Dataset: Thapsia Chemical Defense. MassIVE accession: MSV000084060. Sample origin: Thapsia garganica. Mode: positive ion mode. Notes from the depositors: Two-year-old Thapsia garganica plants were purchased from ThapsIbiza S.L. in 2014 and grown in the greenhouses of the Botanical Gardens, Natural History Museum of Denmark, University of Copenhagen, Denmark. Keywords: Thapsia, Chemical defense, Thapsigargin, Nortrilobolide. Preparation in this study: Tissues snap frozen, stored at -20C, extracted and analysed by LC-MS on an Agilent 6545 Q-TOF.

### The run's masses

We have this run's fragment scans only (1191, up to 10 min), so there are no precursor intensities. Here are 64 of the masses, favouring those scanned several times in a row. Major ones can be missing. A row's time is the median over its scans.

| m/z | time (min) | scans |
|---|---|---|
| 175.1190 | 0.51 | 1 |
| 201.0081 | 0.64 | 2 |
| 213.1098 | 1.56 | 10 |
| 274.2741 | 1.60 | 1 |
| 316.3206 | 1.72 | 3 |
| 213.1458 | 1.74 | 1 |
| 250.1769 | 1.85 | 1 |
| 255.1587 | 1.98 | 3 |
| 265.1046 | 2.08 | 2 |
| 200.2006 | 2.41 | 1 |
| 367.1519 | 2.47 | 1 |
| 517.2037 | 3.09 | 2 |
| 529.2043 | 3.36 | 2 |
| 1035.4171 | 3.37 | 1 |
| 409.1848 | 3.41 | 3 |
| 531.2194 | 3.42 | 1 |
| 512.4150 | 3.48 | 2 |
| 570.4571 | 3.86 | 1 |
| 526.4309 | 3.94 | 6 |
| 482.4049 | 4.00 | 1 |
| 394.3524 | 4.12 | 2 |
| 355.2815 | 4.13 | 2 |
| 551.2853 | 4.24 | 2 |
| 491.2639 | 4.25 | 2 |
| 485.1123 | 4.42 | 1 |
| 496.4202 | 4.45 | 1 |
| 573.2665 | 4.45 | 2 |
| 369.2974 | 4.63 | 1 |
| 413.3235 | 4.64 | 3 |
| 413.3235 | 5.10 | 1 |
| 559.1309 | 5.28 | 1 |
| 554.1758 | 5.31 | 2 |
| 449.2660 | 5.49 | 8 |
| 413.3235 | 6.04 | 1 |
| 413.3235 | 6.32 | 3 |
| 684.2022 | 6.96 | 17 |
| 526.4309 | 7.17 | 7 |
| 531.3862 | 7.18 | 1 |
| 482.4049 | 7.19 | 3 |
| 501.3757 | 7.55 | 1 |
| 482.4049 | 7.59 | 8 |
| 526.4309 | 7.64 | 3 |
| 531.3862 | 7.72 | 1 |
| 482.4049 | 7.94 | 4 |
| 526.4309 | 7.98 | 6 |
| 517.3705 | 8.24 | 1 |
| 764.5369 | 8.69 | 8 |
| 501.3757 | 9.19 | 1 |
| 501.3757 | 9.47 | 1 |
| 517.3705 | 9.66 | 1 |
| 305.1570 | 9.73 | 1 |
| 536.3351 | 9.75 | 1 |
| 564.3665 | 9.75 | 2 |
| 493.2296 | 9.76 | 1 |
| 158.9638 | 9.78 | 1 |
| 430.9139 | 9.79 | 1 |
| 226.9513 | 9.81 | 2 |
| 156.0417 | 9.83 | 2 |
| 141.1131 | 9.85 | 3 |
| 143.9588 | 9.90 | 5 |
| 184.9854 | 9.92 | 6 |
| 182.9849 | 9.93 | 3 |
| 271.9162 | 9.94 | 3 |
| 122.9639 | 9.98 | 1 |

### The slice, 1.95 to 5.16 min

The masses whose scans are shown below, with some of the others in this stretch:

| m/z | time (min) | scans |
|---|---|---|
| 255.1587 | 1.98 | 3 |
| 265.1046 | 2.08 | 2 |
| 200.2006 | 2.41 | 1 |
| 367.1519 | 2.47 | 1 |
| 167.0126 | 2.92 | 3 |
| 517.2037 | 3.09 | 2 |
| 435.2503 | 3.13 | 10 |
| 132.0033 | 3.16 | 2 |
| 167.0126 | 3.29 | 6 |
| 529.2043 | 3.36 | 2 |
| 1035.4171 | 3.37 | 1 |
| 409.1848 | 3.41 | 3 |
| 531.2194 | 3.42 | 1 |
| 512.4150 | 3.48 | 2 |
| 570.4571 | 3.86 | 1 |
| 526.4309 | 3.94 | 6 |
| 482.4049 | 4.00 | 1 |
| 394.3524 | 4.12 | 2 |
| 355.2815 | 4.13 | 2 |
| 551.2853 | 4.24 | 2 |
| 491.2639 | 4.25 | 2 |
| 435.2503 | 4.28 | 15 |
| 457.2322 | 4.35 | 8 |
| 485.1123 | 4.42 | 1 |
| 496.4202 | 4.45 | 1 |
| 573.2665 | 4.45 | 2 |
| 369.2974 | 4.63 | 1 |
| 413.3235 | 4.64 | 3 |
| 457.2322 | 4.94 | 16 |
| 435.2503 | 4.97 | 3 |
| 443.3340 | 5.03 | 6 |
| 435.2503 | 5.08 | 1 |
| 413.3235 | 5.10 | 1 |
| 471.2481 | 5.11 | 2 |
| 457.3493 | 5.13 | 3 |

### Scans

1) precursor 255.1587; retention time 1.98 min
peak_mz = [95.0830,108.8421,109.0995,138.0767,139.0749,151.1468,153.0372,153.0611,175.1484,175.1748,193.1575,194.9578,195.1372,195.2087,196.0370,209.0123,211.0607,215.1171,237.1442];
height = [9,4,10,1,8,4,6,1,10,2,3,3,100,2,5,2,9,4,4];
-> Precursor loses C2H4O2 to 195.1372, C6H10O4 to 109.0995. Tentative composition C14H23O4+. A better scan would help confirm this.

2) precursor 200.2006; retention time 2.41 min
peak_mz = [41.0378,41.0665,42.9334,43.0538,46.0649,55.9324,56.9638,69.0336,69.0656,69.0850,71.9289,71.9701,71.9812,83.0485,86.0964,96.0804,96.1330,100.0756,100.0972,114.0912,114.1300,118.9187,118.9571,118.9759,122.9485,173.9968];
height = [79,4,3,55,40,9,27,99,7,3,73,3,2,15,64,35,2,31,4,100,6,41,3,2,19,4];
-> Assigned ions: 114.0912 C6H12NO+, 69.0336 C4H5O+, 41.0378 C3H5+. C12H26NO+; most likely C12H25NO as [M+H]+. No structure assigned.

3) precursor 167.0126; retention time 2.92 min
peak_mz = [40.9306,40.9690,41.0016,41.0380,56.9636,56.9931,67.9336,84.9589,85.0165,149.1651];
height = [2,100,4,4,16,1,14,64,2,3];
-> Reads as inorganic or metal-containing ion.

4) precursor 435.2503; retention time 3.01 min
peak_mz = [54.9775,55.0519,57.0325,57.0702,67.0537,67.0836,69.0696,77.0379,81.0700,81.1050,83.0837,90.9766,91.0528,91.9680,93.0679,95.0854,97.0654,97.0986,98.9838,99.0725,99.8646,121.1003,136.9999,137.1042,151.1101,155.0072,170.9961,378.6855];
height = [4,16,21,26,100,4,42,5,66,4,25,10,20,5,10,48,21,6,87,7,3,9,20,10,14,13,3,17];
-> Tentatively the lipid LPA 18:2 (C21H39O7P, [M+H]+). A better scan would help confirm this.

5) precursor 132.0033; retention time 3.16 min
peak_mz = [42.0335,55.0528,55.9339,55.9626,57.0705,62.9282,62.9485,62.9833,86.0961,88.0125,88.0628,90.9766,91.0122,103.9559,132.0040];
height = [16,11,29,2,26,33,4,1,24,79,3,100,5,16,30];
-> Likely salt cluster ion: C3H4NO2Na2+. A better scan would help confirm this.

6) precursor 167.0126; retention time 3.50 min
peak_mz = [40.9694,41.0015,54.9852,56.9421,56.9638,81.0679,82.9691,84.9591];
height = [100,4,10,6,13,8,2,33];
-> Reads as inorganic or metal-containing ion.

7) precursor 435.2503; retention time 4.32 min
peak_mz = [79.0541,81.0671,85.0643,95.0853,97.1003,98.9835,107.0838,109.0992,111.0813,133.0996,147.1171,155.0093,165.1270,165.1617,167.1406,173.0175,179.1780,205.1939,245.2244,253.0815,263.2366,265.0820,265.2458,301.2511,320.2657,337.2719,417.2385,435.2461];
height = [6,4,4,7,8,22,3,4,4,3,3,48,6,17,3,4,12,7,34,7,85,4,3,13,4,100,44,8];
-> Precursor loses H2O to 417.2385, H3PO4 to 337.2719. Fragment formulas: 337.2719 C21H37O3+, 263.2366 C18H31O+, 155.0093 C3H8O5P+. Tentatively the lipid LPA 18:2 (C21H39O7P, [M+H]+).

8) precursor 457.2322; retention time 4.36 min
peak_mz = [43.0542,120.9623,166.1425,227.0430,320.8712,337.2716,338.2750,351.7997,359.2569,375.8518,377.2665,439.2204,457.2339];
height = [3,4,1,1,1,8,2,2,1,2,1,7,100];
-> Precursor loses H2O to 439.2204, HPO3 to 377.2665, H3PO4 to 359.2569. Fragments: 439.2204 C21H37NaO6P+, 377.2665 C21H38NaO4+, 359.2569 C21H36NaO3+, 337.2716 C19H38NaO3+, 227.0430 C8H13NaO4P+, 43.0542 C3H7+. Tentatively the lipid LPA 18:2 (C21H39O7P, [M+Na]+).

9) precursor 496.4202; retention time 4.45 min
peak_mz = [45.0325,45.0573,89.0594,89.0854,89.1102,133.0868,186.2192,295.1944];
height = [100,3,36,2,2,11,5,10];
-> C26H58NO7+; most likely C26H54O7 as [M+NH4]+. No structure assigned. A better scan would help confirm this.
Chance of each structure for C26H54O7 [M+NH4]+:
- 3,6,9,12,15,18-Hexaoxadotriacontan-1-ol, CCCCCCCCCCCCCCOCCOCCOCCOCCOCCOCCO, p=0.28
- CCCCCCCCCCCCC(C)OCCOCCOCCOCCOCCOCCO (in silico), p=0.05
- something else, p=0.67

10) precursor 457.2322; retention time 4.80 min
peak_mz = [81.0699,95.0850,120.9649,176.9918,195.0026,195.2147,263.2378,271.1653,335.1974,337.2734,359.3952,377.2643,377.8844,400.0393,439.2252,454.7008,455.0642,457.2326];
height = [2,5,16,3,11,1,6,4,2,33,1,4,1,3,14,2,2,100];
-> Precursor loses HPO3 to 377.2643. Fragment formulas: 263.2378 C18H31O+, 195.0026 C3H9NaO6P+. The ion is C21H39NaO7P+.

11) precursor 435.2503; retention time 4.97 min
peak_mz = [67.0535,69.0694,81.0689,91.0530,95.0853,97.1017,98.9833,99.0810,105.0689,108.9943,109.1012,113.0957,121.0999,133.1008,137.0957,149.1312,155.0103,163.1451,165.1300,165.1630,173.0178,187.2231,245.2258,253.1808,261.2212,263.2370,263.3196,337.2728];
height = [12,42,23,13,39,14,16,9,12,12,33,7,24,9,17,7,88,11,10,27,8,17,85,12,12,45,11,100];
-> Precursor loses H3PO4 to 337.2728. Peaks explained: 337.2728 C21H37O3+, 263.2370 C18H31O+, 245.2258 C18H29+, 155.0103 C3H8O5P+. Tentatively the lipid LPA 18:2 (C21H39O7P, [M+H]+).

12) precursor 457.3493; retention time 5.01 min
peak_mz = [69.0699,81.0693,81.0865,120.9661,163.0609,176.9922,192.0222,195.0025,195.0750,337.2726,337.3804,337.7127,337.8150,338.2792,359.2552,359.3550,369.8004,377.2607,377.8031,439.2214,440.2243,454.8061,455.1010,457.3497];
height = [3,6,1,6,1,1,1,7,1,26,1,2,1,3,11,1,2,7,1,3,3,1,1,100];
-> Tentative composition C26H49O6+. A better scan would help confirm this.
Chance of each structure for C26H48O6 [M+H]+:
- CC(C)CCCCCCCOC(=O)OC1CCC(OC(=O)OCCCCCC(C)C)CC1, p=0.16
- CC(C)CCCCCCCCOC(=O)OC1CCC(OC(=O)OCCCCC(C)C)CC1, p=0.04
- CC(C)CCCCCCOC(=O)OC1CCC(OC(=O)OCCCCCCC(C)C)CC1, p=0.04
- something else, p=0.76

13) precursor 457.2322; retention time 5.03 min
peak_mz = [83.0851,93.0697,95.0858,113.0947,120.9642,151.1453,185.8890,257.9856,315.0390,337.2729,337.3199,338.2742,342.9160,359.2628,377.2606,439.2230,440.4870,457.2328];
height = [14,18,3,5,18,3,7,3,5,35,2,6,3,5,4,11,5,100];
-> Precursor loses H2O to 439.2230. Fragment formulas: 439.2230 C21H37NaO6P+, 113.0947 C7H13O+, 95.0858 C7H11+, 93.0697 C7H9+, 83.0851 C6H11+. Tentative composition C21H39NaO7P+.

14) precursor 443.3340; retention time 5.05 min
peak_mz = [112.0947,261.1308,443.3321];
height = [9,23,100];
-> C23H48NaO6+; most likely C23H48O6 as [M+Na]+. No structure assigned. Class: Organooxygen compounds. A better scan would help confirm this.
Chance of each structure for C23H48O6 [M+Na]+:
- CCCCCCCCCCCC(C)OCCOCCOCCOCCOCCO (in silico), p=0.05
- 2-[2-[2-[2-(2-tridecoxyethoxy)ethoxy]ethoxy]ethoxy]ethanol, CCCCCCCCCCCCCOCCOCCOCCOCCOCCO, p=0.05
- CCCCCCCCCC(CCC)OCCOCCOCCOCCOCCO, p=0.03
- something else, p=0.87

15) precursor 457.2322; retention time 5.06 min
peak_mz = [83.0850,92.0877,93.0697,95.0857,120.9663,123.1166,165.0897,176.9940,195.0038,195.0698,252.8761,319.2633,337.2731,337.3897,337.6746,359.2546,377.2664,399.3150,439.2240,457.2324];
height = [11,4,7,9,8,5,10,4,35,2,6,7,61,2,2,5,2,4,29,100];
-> Peaks explained: 439.2240 C21H37NaO6P+, 165.0897 C10H13O2+, 95.0857 C7H11+, 83.0850 C6H11+. The ion is C21H39NaO7P+. Class: Glycerophospholipids.

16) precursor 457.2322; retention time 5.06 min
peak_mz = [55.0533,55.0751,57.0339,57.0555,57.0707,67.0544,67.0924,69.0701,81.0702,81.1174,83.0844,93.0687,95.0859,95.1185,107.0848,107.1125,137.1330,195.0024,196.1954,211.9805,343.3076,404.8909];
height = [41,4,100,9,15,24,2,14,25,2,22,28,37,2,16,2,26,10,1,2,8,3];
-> Tentatively the lipid LPA 18:2 (C21H39O7P, [M+Na]+). A better scan would help confirm this.

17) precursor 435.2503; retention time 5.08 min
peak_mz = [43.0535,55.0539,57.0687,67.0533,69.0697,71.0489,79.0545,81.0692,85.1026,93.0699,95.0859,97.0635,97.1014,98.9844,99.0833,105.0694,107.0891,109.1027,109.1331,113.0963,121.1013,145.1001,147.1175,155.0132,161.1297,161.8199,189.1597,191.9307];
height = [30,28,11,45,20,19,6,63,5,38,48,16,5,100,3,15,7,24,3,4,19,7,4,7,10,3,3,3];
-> Tentatively the lipid LPA 18:2 (C21H39O7P, [M+H]+). A better scan would help confirm this.

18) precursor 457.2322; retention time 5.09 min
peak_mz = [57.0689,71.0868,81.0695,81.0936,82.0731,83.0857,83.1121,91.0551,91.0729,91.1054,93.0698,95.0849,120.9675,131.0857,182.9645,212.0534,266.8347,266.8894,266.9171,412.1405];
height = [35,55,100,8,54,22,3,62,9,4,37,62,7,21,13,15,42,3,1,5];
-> Tentatively the lipid LPA 18:2 (C21H39O7P, [M+Na]+). A better scan would help confirm this.

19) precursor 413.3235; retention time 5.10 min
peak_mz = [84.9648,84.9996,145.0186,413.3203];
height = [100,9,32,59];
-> Tentative composition C22H46NaO5+. A better scan would help confirm this. Some main peaks are unassigned, so the spectrum may be mixed.

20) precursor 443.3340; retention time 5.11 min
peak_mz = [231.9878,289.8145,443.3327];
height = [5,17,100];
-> Tentative composition C23H48NaO6+. A better scan would help confirm this.

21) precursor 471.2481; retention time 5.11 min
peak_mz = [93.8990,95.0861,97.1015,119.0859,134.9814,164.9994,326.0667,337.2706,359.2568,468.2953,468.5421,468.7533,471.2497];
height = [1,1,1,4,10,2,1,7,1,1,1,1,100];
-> C22H41NaO7P+; most likely C22H41O7P as [M+Na]+. No structure assigned. Class: Glycerophospholipids. A better scan would help confirm this.
Chance of each structure for C22H41O7P [M+Na]+:
- CCCCCC=CCC=CCCCCCCCC(=O)OCC(O)COP(=O)(O)OC, p=0.37
- CCCCCC=CCC=CCCCCCCCC(=O)OC(CO)COP(=O)(O)OC (in silico), p=0.04
- something else, p=0.59

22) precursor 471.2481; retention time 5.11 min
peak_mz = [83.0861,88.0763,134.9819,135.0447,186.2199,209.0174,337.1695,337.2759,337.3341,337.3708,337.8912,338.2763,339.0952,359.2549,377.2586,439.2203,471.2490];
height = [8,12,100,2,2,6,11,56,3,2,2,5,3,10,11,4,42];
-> Fragments: 359.2549 C21H36NaO3+, 134.9819 CH5NaO4P+, 83.0861 C6H11+. Tentatively CCCCCC=CCC=CCCCCCCCC(=O)OCC(O)COP(=O)(O)OC or a related isomer (C22H41O7P, [M+Na]+). Class: Glycerophospholipids.
Chance of each structure for C22H41O7P [M+Na]+:
- CCCCCC=CCC=CCCCCCCCC(=O)OCC(O)COP(=O)(O)OC, p=0.28
- CCCCCC=CCC=CCCCCCCCC(=O)OC(CO)COP(=O)(O)OC (in silico), p=0.06
- something else, p=0.66

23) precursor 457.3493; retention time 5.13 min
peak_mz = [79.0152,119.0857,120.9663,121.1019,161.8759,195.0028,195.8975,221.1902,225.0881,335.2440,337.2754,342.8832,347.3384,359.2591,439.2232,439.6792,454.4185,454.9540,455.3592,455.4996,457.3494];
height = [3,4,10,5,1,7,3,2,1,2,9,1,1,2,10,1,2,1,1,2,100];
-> By mass alone: 121.1019 C9H13+, 119.0857 C9H11+. No formula scored well. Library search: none.

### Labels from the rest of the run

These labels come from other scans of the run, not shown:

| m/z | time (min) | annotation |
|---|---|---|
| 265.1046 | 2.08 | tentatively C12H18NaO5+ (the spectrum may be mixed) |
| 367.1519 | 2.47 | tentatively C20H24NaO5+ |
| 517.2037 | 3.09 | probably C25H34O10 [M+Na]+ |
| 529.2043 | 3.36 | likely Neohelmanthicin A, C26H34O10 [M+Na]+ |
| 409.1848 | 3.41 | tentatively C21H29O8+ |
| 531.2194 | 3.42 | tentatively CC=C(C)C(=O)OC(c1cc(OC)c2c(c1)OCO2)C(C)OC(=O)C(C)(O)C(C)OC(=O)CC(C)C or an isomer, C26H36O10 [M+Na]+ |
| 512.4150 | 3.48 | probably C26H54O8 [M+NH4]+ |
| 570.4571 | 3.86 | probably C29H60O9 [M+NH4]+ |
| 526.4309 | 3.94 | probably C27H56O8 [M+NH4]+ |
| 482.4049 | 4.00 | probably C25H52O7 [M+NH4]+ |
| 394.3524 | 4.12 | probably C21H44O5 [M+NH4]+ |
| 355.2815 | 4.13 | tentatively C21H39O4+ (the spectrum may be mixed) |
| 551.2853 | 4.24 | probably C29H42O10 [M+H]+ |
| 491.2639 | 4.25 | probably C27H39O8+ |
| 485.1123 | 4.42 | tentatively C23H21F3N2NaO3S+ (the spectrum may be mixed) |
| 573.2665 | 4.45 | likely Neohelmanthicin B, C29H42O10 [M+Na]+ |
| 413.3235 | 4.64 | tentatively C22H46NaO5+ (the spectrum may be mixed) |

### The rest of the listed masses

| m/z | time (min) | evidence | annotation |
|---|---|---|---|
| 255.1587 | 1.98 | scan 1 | tentatively C14H23O4+ |
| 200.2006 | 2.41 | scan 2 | probably C12H25NO [M+H]+ |
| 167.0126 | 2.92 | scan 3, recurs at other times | probably an inorganic or metal-containing ion (perhaps background, or a peak's tail) |
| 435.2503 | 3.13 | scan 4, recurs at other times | tentatively LPA 18:2, C21H39O7P [M+H]+ (perhaps background, or a peak's tail) |
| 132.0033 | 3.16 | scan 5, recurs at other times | probably a salt cluster ion (perhaps background, or a peak's tail) |
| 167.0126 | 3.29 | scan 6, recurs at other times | probably an inorganic or metal-containing ion (perhaps background, or a peak's tail) |
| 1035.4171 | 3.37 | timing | probably [2M+Na]+ of the molecule that gives 529.2043 (likely Neohelmanthicin A) |
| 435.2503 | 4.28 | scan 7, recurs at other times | tentatively LPA 18:2, C21H39O7P [M+H]+ (perhaps background, or a peak's tail) |
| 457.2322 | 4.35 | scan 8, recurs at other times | tentatively LPA 18:2, C21H39O7P [M+Na]+ (perhaps background, or a peak's tail) |
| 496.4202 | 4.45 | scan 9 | probably C26H54O7 [M+NH4]+ |
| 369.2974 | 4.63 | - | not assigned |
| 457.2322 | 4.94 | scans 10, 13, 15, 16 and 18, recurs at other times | tentatively LPA 18:2, C21H39O7P [M+Na]+ (perhaps background, or a peak's tail) |
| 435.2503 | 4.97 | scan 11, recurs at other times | tentatively LPA 18:2, C21H39O7P [M+H]+ (perhaps background, or a peak's tail) |
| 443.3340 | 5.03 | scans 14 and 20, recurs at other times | probably C23H48O6 [M+Na]+ (perhaps background, or a peak's tail) |
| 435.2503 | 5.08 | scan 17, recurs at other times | tentatively LPA 18:2, C21H39O7P [M+H]+ (perhaps background, or a peak's tail) |
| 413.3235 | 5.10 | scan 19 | tentatively C22H46NaO5+ (the spectrum may be mixed) |
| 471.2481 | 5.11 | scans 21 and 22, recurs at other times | tentatively CCCCCC=CCC=CCCCCCCCC(=O)OCC(O)COP(=O)(O)OC or an isomer, C22H41O7P [M+Na]+ (perhaps background, or a peak's tail) |
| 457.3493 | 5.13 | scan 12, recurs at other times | tentatively C26H49O6+ (perhaps background, or a peak's tail) |

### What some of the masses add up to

- At 3.36 min, 2 masses probably come from one molecule, likely Neohelmanthicin A (C26H34O10): 529.2043 [M+Na]+ and 1035.4171 [2M+Na]+.